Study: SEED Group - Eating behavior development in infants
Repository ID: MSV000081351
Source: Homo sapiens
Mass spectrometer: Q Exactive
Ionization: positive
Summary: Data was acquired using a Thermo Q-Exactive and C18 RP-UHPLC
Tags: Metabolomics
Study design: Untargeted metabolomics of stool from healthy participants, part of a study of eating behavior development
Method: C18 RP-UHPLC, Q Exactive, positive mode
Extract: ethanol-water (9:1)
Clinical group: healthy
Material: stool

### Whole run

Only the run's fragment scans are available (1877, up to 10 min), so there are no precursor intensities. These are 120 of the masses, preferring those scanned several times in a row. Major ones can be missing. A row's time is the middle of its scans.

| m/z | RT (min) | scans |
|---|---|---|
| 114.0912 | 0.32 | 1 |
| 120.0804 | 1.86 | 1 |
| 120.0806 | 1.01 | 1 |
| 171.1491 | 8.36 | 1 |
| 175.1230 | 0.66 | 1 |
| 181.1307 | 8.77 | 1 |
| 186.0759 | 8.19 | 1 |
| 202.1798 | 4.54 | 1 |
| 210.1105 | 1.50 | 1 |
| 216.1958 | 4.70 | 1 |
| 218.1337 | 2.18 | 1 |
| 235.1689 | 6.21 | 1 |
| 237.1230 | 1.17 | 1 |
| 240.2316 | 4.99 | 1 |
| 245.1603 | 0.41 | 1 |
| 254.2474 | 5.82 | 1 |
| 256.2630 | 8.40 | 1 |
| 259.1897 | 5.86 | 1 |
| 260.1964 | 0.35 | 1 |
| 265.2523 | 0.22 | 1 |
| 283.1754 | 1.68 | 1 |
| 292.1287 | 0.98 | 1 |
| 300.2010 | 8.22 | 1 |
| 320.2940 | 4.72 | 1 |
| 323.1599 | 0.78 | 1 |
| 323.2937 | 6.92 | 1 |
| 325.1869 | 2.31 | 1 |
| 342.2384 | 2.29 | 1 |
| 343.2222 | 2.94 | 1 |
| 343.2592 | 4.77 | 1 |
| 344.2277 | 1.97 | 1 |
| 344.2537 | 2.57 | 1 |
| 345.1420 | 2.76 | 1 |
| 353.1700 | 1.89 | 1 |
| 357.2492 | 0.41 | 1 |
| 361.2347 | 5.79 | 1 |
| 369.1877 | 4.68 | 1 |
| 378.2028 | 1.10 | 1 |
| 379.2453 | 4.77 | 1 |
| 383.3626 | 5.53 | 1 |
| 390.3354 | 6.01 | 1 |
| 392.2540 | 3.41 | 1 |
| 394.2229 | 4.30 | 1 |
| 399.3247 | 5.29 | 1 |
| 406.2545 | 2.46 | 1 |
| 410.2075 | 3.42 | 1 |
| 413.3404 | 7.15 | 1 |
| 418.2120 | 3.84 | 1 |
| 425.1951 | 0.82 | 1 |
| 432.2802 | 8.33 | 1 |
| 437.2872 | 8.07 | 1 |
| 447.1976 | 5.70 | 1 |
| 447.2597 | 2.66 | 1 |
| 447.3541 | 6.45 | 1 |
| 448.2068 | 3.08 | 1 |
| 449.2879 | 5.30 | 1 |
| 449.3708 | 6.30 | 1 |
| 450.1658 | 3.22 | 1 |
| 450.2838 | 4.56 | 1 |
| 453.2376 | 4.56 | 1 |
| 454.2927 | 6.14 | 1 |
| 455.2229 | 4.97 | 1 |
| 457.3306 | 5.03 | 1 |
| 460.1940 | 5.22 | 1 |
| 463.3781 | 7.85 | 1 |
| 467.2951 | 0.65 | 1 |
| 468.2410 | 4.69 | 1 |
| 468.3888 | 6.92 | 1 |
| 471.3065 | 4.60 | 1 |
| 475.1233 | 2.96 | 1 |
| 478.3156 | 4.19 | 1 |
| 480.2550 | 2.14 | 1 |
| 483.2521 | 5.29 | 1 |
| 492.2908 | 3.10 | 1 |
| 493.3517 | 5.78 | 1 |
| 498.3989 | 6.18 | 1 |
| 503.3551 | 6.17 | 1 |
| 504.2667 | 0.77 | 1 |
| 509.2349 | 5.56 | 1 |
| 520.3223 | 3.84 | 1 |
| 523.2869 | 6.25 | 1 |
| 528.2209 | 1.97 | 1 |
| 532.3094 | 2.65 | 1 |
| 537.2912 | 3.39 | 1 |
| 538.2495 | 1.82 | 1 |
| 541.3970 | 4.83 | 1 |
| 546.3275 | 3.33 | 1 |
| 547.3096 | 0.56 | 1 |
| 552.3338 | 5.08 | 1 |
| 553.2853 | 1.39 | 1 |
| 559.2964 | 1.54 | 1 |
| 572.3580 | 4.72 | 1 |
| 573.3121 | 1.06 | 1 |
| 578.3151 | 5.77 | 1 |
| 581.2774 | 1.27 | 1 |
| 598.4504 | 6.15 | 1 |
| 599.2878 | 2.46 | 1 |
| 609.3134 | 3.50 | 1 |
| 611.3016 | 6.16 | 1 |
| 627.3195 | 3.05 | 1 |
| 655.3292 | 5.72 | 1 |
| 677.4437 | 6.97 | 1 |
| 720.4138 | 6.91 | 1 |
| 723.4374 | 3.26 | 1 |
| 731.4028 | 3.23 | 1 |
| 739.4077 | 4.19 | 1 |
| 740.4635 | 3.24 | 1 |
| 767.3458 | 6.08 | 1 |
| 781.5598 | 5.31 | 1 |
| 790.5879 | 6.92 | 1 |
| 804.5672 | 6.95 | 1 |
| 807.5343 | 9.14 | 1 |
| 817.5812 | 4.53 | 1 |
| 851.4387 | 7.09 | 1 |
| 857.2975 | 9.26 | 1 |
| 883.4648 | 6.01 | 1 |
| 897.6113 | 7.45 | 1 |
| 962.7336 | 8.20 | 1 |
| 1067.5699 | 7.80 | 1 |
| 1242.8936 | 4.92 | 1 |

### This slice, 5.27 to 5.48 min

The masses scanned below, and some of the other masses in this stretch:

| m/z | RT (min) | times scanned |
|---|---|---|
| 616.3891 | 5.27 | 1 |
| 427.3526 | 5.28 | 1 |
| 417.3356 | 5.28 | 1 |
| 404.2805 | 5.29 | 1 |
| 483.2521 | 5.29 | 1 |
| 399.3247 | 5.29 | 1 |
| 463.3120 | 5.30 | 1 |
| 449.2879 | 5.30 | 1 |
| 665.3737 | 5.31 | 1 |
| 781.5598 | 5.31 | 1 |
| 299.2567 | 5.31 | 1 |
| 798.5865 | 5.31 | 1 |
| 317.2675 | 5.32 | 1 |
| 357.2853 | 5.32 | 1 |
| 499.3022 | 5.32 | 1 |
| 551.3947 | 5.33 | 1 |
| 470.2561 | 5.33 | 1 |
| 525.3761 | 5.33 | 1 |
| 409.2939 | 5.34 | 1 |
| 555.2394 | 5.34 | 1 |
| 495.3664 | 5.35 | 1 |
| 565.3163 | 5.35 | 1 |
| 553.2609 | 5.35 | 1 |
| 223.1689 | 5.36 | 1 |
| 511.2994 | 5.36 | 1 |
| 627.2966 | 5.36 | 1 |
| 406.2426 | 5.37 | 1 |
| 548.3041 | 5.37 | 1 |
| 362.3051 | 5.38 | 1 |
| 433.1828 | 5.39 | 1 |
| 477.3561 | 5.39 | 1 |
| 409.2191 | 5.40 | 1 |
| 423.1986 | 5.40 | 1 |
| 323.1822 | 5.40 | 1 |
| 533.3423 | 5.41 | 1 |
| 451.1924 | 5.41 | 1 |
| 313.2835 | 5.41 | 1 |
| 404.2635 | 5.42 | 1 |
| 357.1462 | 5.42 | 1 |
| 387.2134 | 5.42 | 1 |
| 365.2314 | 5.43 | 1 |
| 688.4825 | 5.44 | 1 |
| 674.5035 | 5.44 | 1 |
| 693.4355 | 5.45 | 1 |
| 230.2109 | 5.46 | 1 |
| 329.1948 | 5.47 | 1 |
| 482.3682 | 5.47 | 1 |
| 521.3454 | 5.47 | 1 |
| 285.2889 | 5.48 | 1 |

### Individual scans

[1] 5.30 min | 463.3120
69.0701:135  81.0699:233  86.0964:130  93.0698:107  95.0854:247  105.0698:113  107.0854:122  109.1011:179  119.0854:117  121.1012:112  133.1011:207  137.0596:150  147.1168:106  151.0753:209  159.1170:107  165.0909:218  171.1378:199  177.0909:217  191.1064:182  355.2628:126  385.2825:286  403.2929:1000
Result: Neutral losses: C2H4O2 to 403.2929. Small ions: 159.1170 C12H15+, 147.1168 C11H15+, 133.1011 C10H13+, 121.1012 C9H13+, 119.0854 C9H11+, 109.1011 C8H13+, 107.0854 C8H11+, 105.0698 C8H9+, 95.0854 C7H11+, 93.0698 C7H9+, 86.0964 C5H12N+, 81.0699 C6H9+, 69.0701 C5H9+. Candidate ion formulas, none certain: C21H43N4O7+, score 0.35. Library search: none.

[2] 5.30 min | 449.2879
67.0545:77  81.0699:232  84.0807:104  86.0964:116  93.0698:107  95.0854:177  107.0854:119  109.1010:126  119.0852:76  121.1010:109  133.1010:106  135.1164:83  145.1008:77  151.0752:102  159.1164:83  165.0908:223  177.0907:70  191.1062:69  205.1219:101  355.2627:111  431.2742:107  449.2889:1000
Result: Small ions: 159.1164 C12H15+, 145.1008 C11H13+, 135.1164 C10H15+, 133.1010 C10H13+, 121.1010 C9H13+, 119.0852 C9H11+, 109.1010 C8H13+, 107.0854 C8H11+, 95.0854 C7H11+, 93.0698 C7H9+, 86.0964 C5H12N+, 84.0807 C5H10N+, 81.0699 C6H9+, 67.0545 C5H7+. Possible markers: 86.0964 (leucine or isoleucine immonium), 84.0807 (lysine or pipecolate immonium). No formula scored well. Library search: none.

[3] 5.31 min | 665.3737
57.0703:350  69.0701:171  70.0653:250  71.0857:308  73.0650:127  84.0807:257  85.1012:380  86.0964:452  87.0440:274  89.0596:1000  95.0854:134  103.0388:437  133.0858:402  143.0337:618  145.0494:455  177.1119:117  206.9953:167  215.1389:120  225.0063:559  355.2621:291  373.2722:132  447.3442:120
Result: Small ions: 133.0858 C6H13O3+, 103.0388 C4H7O3+, 95.0854 C7H11+, 89.0596 C4H9O2+, 87.0440 C4H7O2+, 86.0964 C5H12N+, 85.1012 C6H13+, 84.0807 C5H10N+, 73.0650 C4H9O+, 71.0857 C5H11+, 70.0653 C4H8N+, 69.0701 C5H9+, 57.0703 C4H9+. Possible markers: 133.0858 (polyethylene glycol unit), 89.0596 (polyethylene glycol unit), 86.0964 (leucine or isoleucine immonium). No formula scored well. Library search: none.

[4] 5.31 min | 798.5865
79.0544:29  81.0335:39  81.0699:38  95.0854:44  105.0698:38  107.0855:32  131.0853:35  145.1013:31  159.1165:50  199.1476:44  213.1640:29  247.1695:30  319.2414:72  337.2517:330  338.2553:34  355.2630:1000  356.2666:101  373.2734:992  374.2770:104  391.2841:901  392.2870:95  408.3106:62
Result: Ion formula C48H80NO8+; adduct and structure open. Another ion of the same compound would help confirm this.
Peak formulas, by exact mass:
408.3106 C24H42NO4+
391.2841 C24H39O4+
373.2734 C24H37O3+
355.2630 C24H35O2+
337.2517 C24H33O+
319.2414 C24H31+
199.1476 C15H19+
159.1165 C12H15+
95.0854 C7H11+

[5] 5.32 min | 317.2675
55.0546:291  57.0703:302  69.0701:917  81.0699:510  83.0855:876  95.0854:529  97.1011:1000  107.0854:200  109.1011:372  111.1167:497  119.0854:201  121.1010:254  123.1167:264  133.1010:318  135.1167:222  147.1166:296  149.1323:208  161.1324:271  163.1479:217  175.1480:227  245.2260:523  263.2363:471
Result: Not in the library, but it fragments like FA 18:1;O2 offset by +2.0157 = +H2. (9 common, 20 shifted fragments) That gives C18H36O4 ([M+H]+). The scaffold is a hypothesis.
Peak formulas, by exact mass:
263.2363 C18H31O+ (loss of 3 H2O)
161.1324 C12H17+
149.1323 C11H17+
147.1166 C11H15+
135.1167 C10H15+
133.1010 C10H13+
123.1167 C9H15+
121.1010 C9H13+
119.0854 C9H11+
111.1167 C8H15+
109.1011 C8H13+
107.0854 C8H11+
97.1011 C7H13+
95.0854 C7H11+
83.0855 C6H11+
81.0699 C6H9+
69.0701 C5H9+
57.0703 C4H9+
55.0546 C4H7+

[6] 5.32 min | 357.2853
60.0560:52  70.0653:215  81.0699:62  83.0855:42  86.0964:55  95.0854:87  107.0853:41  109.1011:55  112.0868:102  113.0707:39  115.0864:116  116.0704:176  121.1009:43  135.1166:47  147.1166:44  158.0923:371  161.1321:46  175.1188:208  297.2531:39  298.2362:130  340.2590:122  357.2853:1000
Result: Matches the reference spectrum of Arg-C12:0. Formula C18H36N4O3, ion [M+H]+, structure CCCCCCCCCCCC(=O)NC(CCCNC(=N)N)C(=O)O. Chain, branch and double-bond positions are not determined.
Peak formulas, by exact mass:
357.2853 C18H37N4O3+ precursor
340.2590 C18H34N3O3+ (loss of NH3)
297.2531 C17H33N2O2+ (loss of CH4N2O)
175.1188 C6H15N4O2+ (loss of C12H22O)
158.0923 C6H12N3O2+ (loss of C12H25NO)
135.1166 C10H15+
121.1009 C9H13+
116.0704 C5H10NO2+
115.0864 C5H11N2O+
113.0707 C5H9N2O+
112.0868 C5H10N3+
109.1011 C8H13+
107.0853 C8H11+
95.0854 C7H11+
83.0855 C6H11+
81.0699 C6H9+
70.0653 C4H8N+

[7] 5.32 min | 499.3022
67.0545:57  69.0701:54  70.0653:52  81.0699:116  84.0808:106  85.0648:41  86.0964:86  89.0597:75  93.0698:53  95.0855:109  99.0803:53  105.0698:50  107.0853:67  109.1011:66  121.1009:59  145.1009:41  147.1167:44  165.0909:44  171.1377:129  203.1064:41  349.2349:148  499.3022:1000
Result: Small ions: 147.1167 C11H15+, 145.1009 C11H13+, 121.1009 C9H13+, 109.1011 C8H13+, 107.0853 C8H11+, 105.0698 C8H9+, 99.0803 C6H11O+, 95.0855 C7H11+, 93.0698 C7H9+, 89.0597 C4H9O2+, 86.0964 C5H12N+, 85.0648 C5H9O+, 84.0808 C5H10N+, 81.0699 C6H9+, 70.0653 C4H8N+, 69.0701 C5H9+, 67.0545 C5H7+. Possible markers: 89.0597 (polyethylene glycol unit), 86.0964 (leucine or isoleucine immonium), 84.0808 (lysine or pipecolate immonium). No formula scored well. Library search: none.

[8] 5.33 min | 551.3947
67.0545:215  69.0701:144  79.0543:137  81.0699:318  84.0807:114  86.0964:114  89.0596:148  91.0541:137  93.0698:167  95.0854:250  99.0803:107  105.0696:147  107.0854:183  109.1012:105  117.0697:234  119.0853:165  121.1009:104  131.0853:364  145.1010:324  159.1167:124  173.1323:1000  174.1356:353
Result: Small ions: 173.1323 C13H17+, 159.1167 C12H15+, 145.1010 C11H13+, 131.0853 C10H11+, 121.1009 C9H13+, 119.0853 C9H11+, 117.0697 C9H9+, 109.1012 C8H13+, 107.0854 C8H11+, 105.0696 C8H9+, 99.0803 C6H11O+, 95.0854 C7H11+, 93.0698 C7H9+, 91.0541 C7H7+, 89.0596 C4H9O2+, 86.0964 C5H12N+, 84.0807 C5H10N+, 81.0699 C6H9+, 79.0543 C6H7+, 69.0701 C5H9+, 67.0545 C5H7+. No formula scored well. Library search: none.

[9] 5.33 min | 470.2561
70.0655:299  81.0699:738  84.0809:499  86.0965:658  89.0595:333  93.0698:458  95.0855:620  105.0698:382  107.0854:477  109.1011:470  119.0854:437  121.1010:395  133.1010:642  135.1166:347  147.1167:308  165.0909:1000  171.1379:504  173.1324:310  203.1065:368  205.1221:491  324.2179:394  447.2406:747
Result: Small ions: 173.1324 C13H17+, 171.1379 C10H19O2+, 147.1167 C11H15+, 135.1166 C10H15+, 133.1010 C10H13+, 121.1010 C9H13+, 119.0854 C9H11+, 109.1011 C8H13+, 107.0854 C8H11+, 105.0698 C8H9+, 95.0855 C7H11+, 93.0698 C7H9+, 89.0595 C4H9O2+, 86.0965 C5H12N+, 84.0809 C5H10N+, 81.0699 C6H9+, 70.0655 C4H8N+. Possible markers: 89.0595 (polyethylene glycol unit), 86.0965 (leucine or isoleucine immonium), 84.0809 (lysine or pipecolate immonium). No formula scored well. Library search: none.

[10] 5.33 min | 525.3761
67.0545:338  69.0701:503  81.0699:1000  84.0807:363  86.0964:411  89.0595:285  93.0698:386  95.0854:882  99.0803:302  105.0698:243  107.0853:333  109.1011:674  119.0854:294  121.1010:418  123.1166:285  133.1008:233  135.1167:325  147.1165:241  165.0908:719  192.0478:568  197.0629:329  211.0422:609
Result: Small ions: 147.1165 C11H15+, 135.1167 C10H15+, 133.1008 C10H13+, 123.1166 C9H15+, 121.1010 C9H13+, 119.0854 C9H11+, 109.1011 C8H13+, 107.0853 C8H11+, 105.0698 C8H9+, 99.0803 C6H11O+, 95.0854 C7H11+, 93.0698 C7H9+, 89.0595 C4H9O2+, 86.0964 C5H12N+, 84.0807 C5H10N+, 81.0699 C6H9+, 69.0701 C5H9+, 67.0545 C5H7+. Possible markers: 89.0595 (polyethylene glycol unit), 86.0964 (leucine or isoleucine immonium), 84.0807 (lysine or pipecolate immonium). No formula scored well. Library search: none.

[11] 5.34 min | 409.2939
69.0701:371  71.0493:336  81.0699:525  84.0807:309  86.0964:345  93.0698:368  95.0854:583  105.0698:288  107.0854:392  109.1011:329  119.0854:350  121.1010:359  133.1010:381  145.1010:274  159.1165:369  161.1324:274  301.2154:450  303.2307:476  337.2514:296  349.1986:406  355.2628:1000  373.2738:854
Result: Neutral losses: 2 H2O to 373.2738, 3 H2O to 355.2628. Small ions: 161.1324 C12H17+, 159.1165 C12H15+, 145.1010 C11H13+, 133.1010 C10H13+, 121.1010 C9H13+, 119.0854 C9H11+, 109.1011 C8H13+, 107.0854 C8H11+, 105.0698 C8H9+, 95.0854 C7H11+, 93.0698 C7H9+, 86.0964 C5H12N+, 84.0807 C5H10N+, 81.0699 C6H9+, 71.0493 C4H7O+, 69.0701 C5H9+. Possible markers: 86.0964 (leucine or isoleucine immonium), 84.0807 (lysine or pipecolate immonium). No formula scored well. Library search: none.

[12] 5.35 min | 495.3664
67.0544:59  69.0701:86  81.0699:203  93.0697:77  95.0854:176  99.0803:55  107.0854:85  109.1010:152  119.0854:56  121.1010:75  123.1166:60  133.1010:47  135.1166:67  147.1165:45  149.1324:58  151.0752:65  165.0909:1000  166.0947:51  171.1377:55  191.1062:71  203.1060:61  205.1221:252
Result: Likely formula C29H50O6 ([M+H]+, ion C29H51O6+). Likely class: Prenol lipids.
Peak formulas, by exact mass:
205.1221 C13H17O2+
203.1060 C13H15O2+
191.1062 C12H15O2+
171.1377 C10H19O2+
165.0909 C10H13O2+
151.0752 C9H11O2+
149.1324 C11H17+
147.1165 C11H15+
135.1166 C10H15+
133.1010 C10H13+
123.1166 C9H15+
121.1010 C9H13+
119.0854 C9H11+
109.1010 C8H13+
107.0854 C8H11+
99.0803 C6H11O+
95.0854 C7H11+
93.0697 C7H9+
81.0699 C6H9+
69.0701 C5H9+
67.0544 C5H7+

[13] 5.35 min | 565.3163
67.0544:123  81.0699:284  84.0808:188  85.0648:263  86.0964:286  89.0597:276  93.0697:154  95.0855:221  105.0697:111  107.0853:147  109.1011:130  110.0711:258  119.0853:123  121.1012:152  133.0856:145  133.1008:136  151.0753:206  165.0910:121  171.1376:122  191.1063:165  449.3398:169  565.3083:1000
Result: Small ions: 133.1008 C10H13+, 121.1012 C9H13+, 119.0853 C9H11+, 110.0711 C5H8N3+, 109.1011 C8H13+, 107.0853 C8H11+, 105.0697 C8H9+, 95.0855 C7H11+, 93.0697 C7H9+, 89.0597 C4H9O2+, 86.0964 C5H12N+, 85.0648 C5H9O+, 84.0808 C5H10N+, 81.0699 C6H9+, 67.0544 C5H7+. Possible markers: 110.0711 (histidine immonium), 89.0597 (polyethylene glycol unit), 86.0964 (leucine or isoleucine immonium). No formula scored well. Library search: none.

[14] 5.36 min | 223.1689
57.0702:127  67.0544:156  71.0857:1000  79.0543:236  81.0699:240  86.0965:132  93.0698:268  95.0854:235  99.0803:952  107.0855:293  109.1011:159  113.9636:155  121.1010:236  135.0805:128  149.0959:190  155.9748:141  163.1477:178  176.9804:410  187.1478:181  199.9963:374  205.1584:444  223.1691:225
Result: Formula only (level 4): ion C14H23O2+; adduct uncertain.
Peak formulas, by exact mass:
223.1691 C14H23O2+ precursor
205.1584 C14H21O+ (loss of H2O)
187.1478 C14H19+ (loss of 2 H2O)
163.1477 C12H19+ (loss of C2H4O2)
149.0959 C10H13O+ (loss of C4H10O)
135.0805 C9H11O+ (loss of C5H12O)
121.1010 C9H13+ (loss of C5H10O2)
109.1011 C8H13+ (loss of C6H10O2)
107.0855 C8H11+ (loss of C6H12O2)
99.0803 C6H11O+ (loss of C8H12O)
95.0854 C7H11+ (loss of C7H12O2)
93.0698 C7H9+ (loss of C7H14O2)
81.0699 C6H9+ (loss of C8H14O2)
79.0543 C6H7+ (loss of C8H16O2)
71.0857 C5H11+ (loss of C9H12O2)
67.0544 C5H7+ (loss of C9H16O2)
57.0702 C4H9+ (loss of C10H14O2)

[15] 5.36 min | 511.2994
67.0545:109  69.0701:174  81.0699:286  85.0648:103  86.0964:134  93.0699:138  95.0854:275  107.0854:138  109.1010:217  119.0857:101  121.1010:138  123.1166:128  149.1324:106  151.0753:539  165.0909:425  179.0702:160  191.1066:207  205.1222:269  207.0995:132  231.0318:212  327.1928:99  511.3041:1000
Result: Small ions: 149.1324 C11H17+, 123.1166 C9H15+, 121.1010 C9H13+, 119.0857 C9H11+, 109.1010 C8H13+, 107.0854 C8H11+, 95.0854 C7H11+, 93.0699 C7H9+, 86.0964 C5H12N+, 85.0648 C5H9O+, 81.0699 C6H9+, 69.0701 C5H9+, 67.0545 C5H7+. Possible markers: 86.0964 (leucine or isoleucine immonium). Candidate ion formulas, none certain: C26H43N2O8+, score 0.29. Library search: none.

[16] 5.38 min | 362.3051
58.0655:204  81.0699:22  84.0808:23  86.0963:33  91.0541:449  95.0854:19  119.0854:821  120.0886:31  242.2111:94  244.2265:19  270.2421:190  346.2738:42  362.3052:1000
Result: Ion formula C23H40NO2+; adduct and structure open.
Peak formulas, by exact mass:
362.3052 C23H40NO2+ precursor
346.2738 C22H36NO2+ (loss of CH4)
270.2421 C16H32NO2+ (loss of C7H8)
242.2111 C14H28NO2+ (loss of C9H12)
119.0854 C9H11+
91.0541 C7H7+
58.0655 C3H8N+

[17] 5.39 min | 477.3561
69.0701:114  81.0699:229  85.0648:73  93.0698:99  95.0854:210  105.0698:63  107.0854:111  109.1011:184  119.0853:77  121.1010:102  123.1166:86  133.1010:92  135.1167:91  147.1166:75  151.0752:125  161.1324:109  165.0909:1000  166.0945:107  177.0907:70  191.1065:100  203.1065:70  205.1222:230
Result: Appears at about the same time as scan 12, and the two masses fit one molecule, C29H50O6, as [M+H]+ there and [M+H-H2O]+ here. That would make the ion C29H49O5+.
Peak formulas, by exact mass:
205.1222 C13H17O2+
203.1065 C13H15O2+
191.1065 C12H15O2+
177.0907 C11H13O2+
165.0909 C10H13O2+
161.1324 C12H17+
151.0752 C9H11O2+
147.1166 C11H15+
135.1167 C10H15+
133.1010 C10H13+
123.1166 C9H15+
121.1010 C9H13+
119.0853 C9H11+
109.1011 C8H13+
107.0854 C8H11+
105.0698 C8H9+
95.0854 C7H11+
93.0698 C7H9+
85.0648 C5H9O+
81.0699 C6H9+
69.0701 C5H9+

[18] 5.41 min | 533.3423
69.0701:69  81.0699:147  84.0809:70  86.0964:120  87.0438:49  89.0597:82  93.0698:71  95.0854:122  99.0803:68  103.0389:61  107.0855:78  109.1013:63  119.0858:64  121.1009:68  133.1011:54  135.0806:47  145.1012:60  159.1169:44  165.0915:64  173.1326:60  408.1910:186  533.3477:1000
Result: Small ions: 173.1326 C13H17+, 165.0915 C10H13O2+, 159.1169 C12H15+, 145.1012 C11H13+, 135.0806 C9H11O+, 133.1011 C10H13+, 121.1009 C9H13+, 119.0858 C9H11+, 109.1013 C8H13+, 107.0855 C8H11+, 103.0389 C4H7O3+, 99.0803 C6H11O+, 95.0854 C7H11+, 93.0698 C7H9+, 89.0597 C4H9O2+, 87.0438 C4H7O2+, 86.0964 C5H12N+, 84.0809 C5H10N+, 81.0699 C6H9+, 69.0701 C5H9+. Possible markers: 89.0597 (polyethylene glycol unit), 86.0964 (leucine or isoleucine immonium), 84.0809 (lysine or pipecolate immonium). No formula scored well. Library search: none.

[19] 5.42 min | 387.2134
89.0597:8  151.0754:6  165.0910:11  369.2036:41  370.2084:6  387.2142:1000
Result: Ion formula C21H32NaO5+; adduct and structure open.
Chance of each structure for C21H32O5 [M+Na]+:
CCC=CCC(O)C=CC1C(O)CC2OC(=CCCCCC(=O)O)CC21: 0.12
brassicicene F, COCC1(O)CCC2C1=CC1C(=C(C(C)C)C(=O)C1(C)O)CC(O)C2C: 0.04
something else: 0.84
Peak formulas, by exact mass:
387.2142 C21H32NaO5+ precursor
369.2036 C21H30NaO4+ (loss of H2O)
165.0910 C10H13O2+
151.0754 C9H11O2+

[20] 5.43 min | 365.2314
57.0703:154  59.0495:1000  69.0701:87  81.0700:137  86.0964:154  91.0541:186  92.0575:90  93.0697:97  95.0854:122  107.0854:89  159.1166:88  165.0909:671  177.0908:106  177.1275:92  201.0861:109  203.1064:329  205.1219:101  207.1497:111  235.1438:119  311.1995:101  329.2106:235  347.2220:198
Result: Neutral losses: H2O to 347.2220, 2 H2O to 329.2106, 3 H2O to 311.1995. Small ions: 159.1166 C12H15+, 107.0854 C8H11+, 95.0854 C7H11+, 93.0697 C7H9+, 91.0541 C7H7+, 86.0964 C5H12N+, 81.0700 C6H9+, 69.0701 C5H9+, 59.0495 C3H7O+, 57.0703 C4H9+. Possible markers: 91.0541 (benzyl or tropylium), 86.0964 (leucine or isoleucine immonium). No formula scored well. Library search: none.

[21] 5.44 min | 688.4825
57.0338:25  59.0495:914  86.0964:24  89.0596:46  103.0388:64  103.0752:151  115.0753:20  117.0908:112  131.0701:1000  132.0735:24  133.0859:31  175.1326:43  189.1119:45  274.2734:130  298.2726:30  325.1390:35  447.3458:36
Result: Likely formula C33H66O13 ([M+NH4]+, ion C33H70NO13+).
Chance of each structure for C33H66O13 [M+NH4]+:
CC(O)COC(C)COC(C)COC(C)COC(C)COC(C)COC(C)COC(C)COC(C)COC(C)COC(C)C(=O)O (in silico): 0.10
CC(O)COC(C)COC(C)COC(C)COC(C)COC(C)COC(C)COC(C)COC(C)COC(C)COCCC(=O)O: 0.08
something else: 0.82
Peak formulas, by exact mass:
274.2734 C16H36NO2+
189.1119 C9H17O4+
175.1326 C9H19O3+
131.0701 C6H11O3+
117.0908 C6H13O2+
103.0752 C5H11O2+
103.0388 C4H7O3+
89.0596 C4H9O2+
59.0495 C3H7O+

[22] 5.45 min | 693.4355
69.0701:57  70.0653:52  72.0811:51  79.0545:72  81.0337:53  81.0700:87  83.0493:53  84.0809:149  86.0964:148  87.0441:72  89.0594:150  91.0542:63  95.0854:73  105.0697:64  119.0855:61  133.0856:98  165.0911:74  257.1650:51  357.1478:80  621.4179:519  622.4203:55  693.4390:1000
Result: Elutes with scan 21, and together they fit one molecule, C33H66O13, as [M+NH4]+ there and [M+Na]+ here. Without that clue: Small ions: 119.0855 C9H11+, 105.0697 C8H9+, 95.0854 C7H11+, 91.0542 C7H7+, 89.0594 C4H9O2+, 87.0441 C4H7O2+, 86.0964 C5H12N+, 84.0809 C5H10N+, 83.0493 C5H7O+, 81.0700 C6H9+, 81.0337 C5H5O+, 79.0545 C6H7+, 72.0811 C4H10N+, 70.0653 C4H8N+, 69.0701 C5H9+. Possible markers: 89.0594 (polyethylene glycol unit), 86.0964 (leucine or isoleucine immonium), 84.0809 (lysine or pipecolate immonium). No formula scored well. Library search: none.

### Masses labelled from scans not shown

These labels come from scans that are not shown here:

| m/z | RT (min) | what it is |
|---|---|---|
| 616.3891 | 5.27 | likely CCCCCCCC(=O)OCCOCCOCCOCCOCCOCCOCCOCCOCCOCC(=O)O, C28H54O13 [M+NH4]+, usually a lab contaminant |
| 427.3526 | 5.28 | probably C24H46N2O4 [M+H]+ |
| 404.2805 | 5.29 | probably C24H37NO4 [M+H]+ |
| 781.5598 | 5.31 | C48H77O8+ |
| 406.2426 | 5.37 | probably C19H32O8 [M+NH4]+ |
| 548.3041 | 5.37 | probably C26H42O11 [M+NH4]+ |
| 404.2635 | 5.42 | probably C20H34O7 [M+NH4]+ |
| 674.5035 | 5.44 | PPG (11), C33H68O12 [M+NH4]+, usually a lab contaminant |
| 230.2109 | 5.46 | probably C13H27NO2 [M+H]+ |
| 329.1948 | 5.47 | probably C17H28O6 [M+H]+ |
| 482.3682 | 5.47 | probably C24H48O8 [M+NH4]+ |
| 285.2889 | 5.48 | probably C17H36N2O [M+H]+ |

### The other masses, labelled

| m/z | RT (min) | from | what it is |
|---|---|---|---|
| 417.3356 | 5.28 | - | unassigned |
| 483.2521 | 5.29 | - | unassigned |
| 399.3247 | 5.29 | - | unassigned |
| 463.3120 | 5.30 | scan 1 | unassigned |
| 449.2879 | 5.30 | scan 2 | unassigned |
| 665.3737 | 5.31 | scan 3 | unassigned |
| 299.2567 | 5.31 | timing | probably [M+H-H2O]+ of the molecule that gives 317.2675 (C18H36O4) |
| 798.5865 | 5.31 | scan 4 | probably C48H80NO8+ |
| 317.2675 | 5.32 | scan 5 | probably C18H36O4 [M+H]+ |
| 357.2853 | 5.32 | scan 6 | putatively Arg-C12:0 or an isomer, C18H36N4O3 [M+H]+ |
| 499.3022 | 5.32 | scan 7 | unassigned |
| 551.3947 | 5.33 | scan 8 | unassigned |
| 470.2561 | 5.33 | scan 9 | unassigned |
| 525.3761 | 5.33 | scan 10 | unassigned |
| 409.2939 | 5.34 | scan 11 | unassigned |
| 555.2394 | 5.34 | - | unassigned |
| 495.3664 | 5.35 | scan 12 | probably C29H50O6 [M+H]+ |
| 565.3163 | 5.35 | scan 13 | unassigned |
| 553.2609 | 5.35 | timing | probably [M+Na]+ of the molecule that gives 548.3041 (C26H42O11) |
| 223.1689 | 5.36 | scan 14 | C14H23O2+ |
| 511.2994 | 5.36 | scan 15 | unassigned |
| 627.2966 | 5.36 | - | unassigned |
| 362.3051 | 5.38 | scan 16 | C23H40NO2+ |
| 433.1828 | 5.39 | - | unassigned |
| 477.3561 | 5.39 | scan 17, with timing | probably [M+H-H2O]+ of the molecule that gives 495.3664 (C29H50O6) |
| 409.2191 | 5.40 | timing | probably [M+Na]+ of the molecule that gives 404.2635 (C20H34O7) |
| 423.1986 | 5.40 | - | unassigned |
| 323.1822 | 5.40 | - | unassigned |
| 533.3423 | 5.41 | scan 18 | unassigned |
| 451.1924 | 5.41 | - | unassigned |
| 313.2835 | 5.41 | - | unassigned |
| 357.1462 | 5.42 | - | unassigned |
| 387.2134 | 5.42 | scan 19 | C21H32NaO5+ |
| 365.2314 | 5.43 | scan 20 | unassigned |
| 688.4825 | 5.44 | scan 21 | probably C33H66O13 [M+NH4]+ |
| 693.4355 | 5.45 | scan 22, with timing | probably [M+Na]+ of the molecule that gives 688.4825 (C33H66O13) |
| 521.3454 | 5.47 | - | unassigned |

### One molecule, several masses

- At 5.32 min, 2 masses probably come from one molecule, C18H36O4: 317.2675 [M+H]+ and 299.2567 [M+H-H2O]+.
- At 5.35 min, 2 masses probably come from one molecule, C29H50O6: 495.3664 [M+H]+ and 477.3561 [M+H-H2O]+.
- At 5.37 min, 2 masses probably come from one molecule, C26H42O11: 548.3041 [M+NH4]+ and 553.2609 [M+Na]+.
- At 5.42 min, 2 masses probably come from one molecule, C20H34O7: 404.2635 [M+NH4]+ and 409.2191 [M+Na]+.
- At 5.44 min, 2 masses probably come from one molecule, C33H66O13: 688.4825 [M+NH4]+ and 693.4355 [M+Na]+.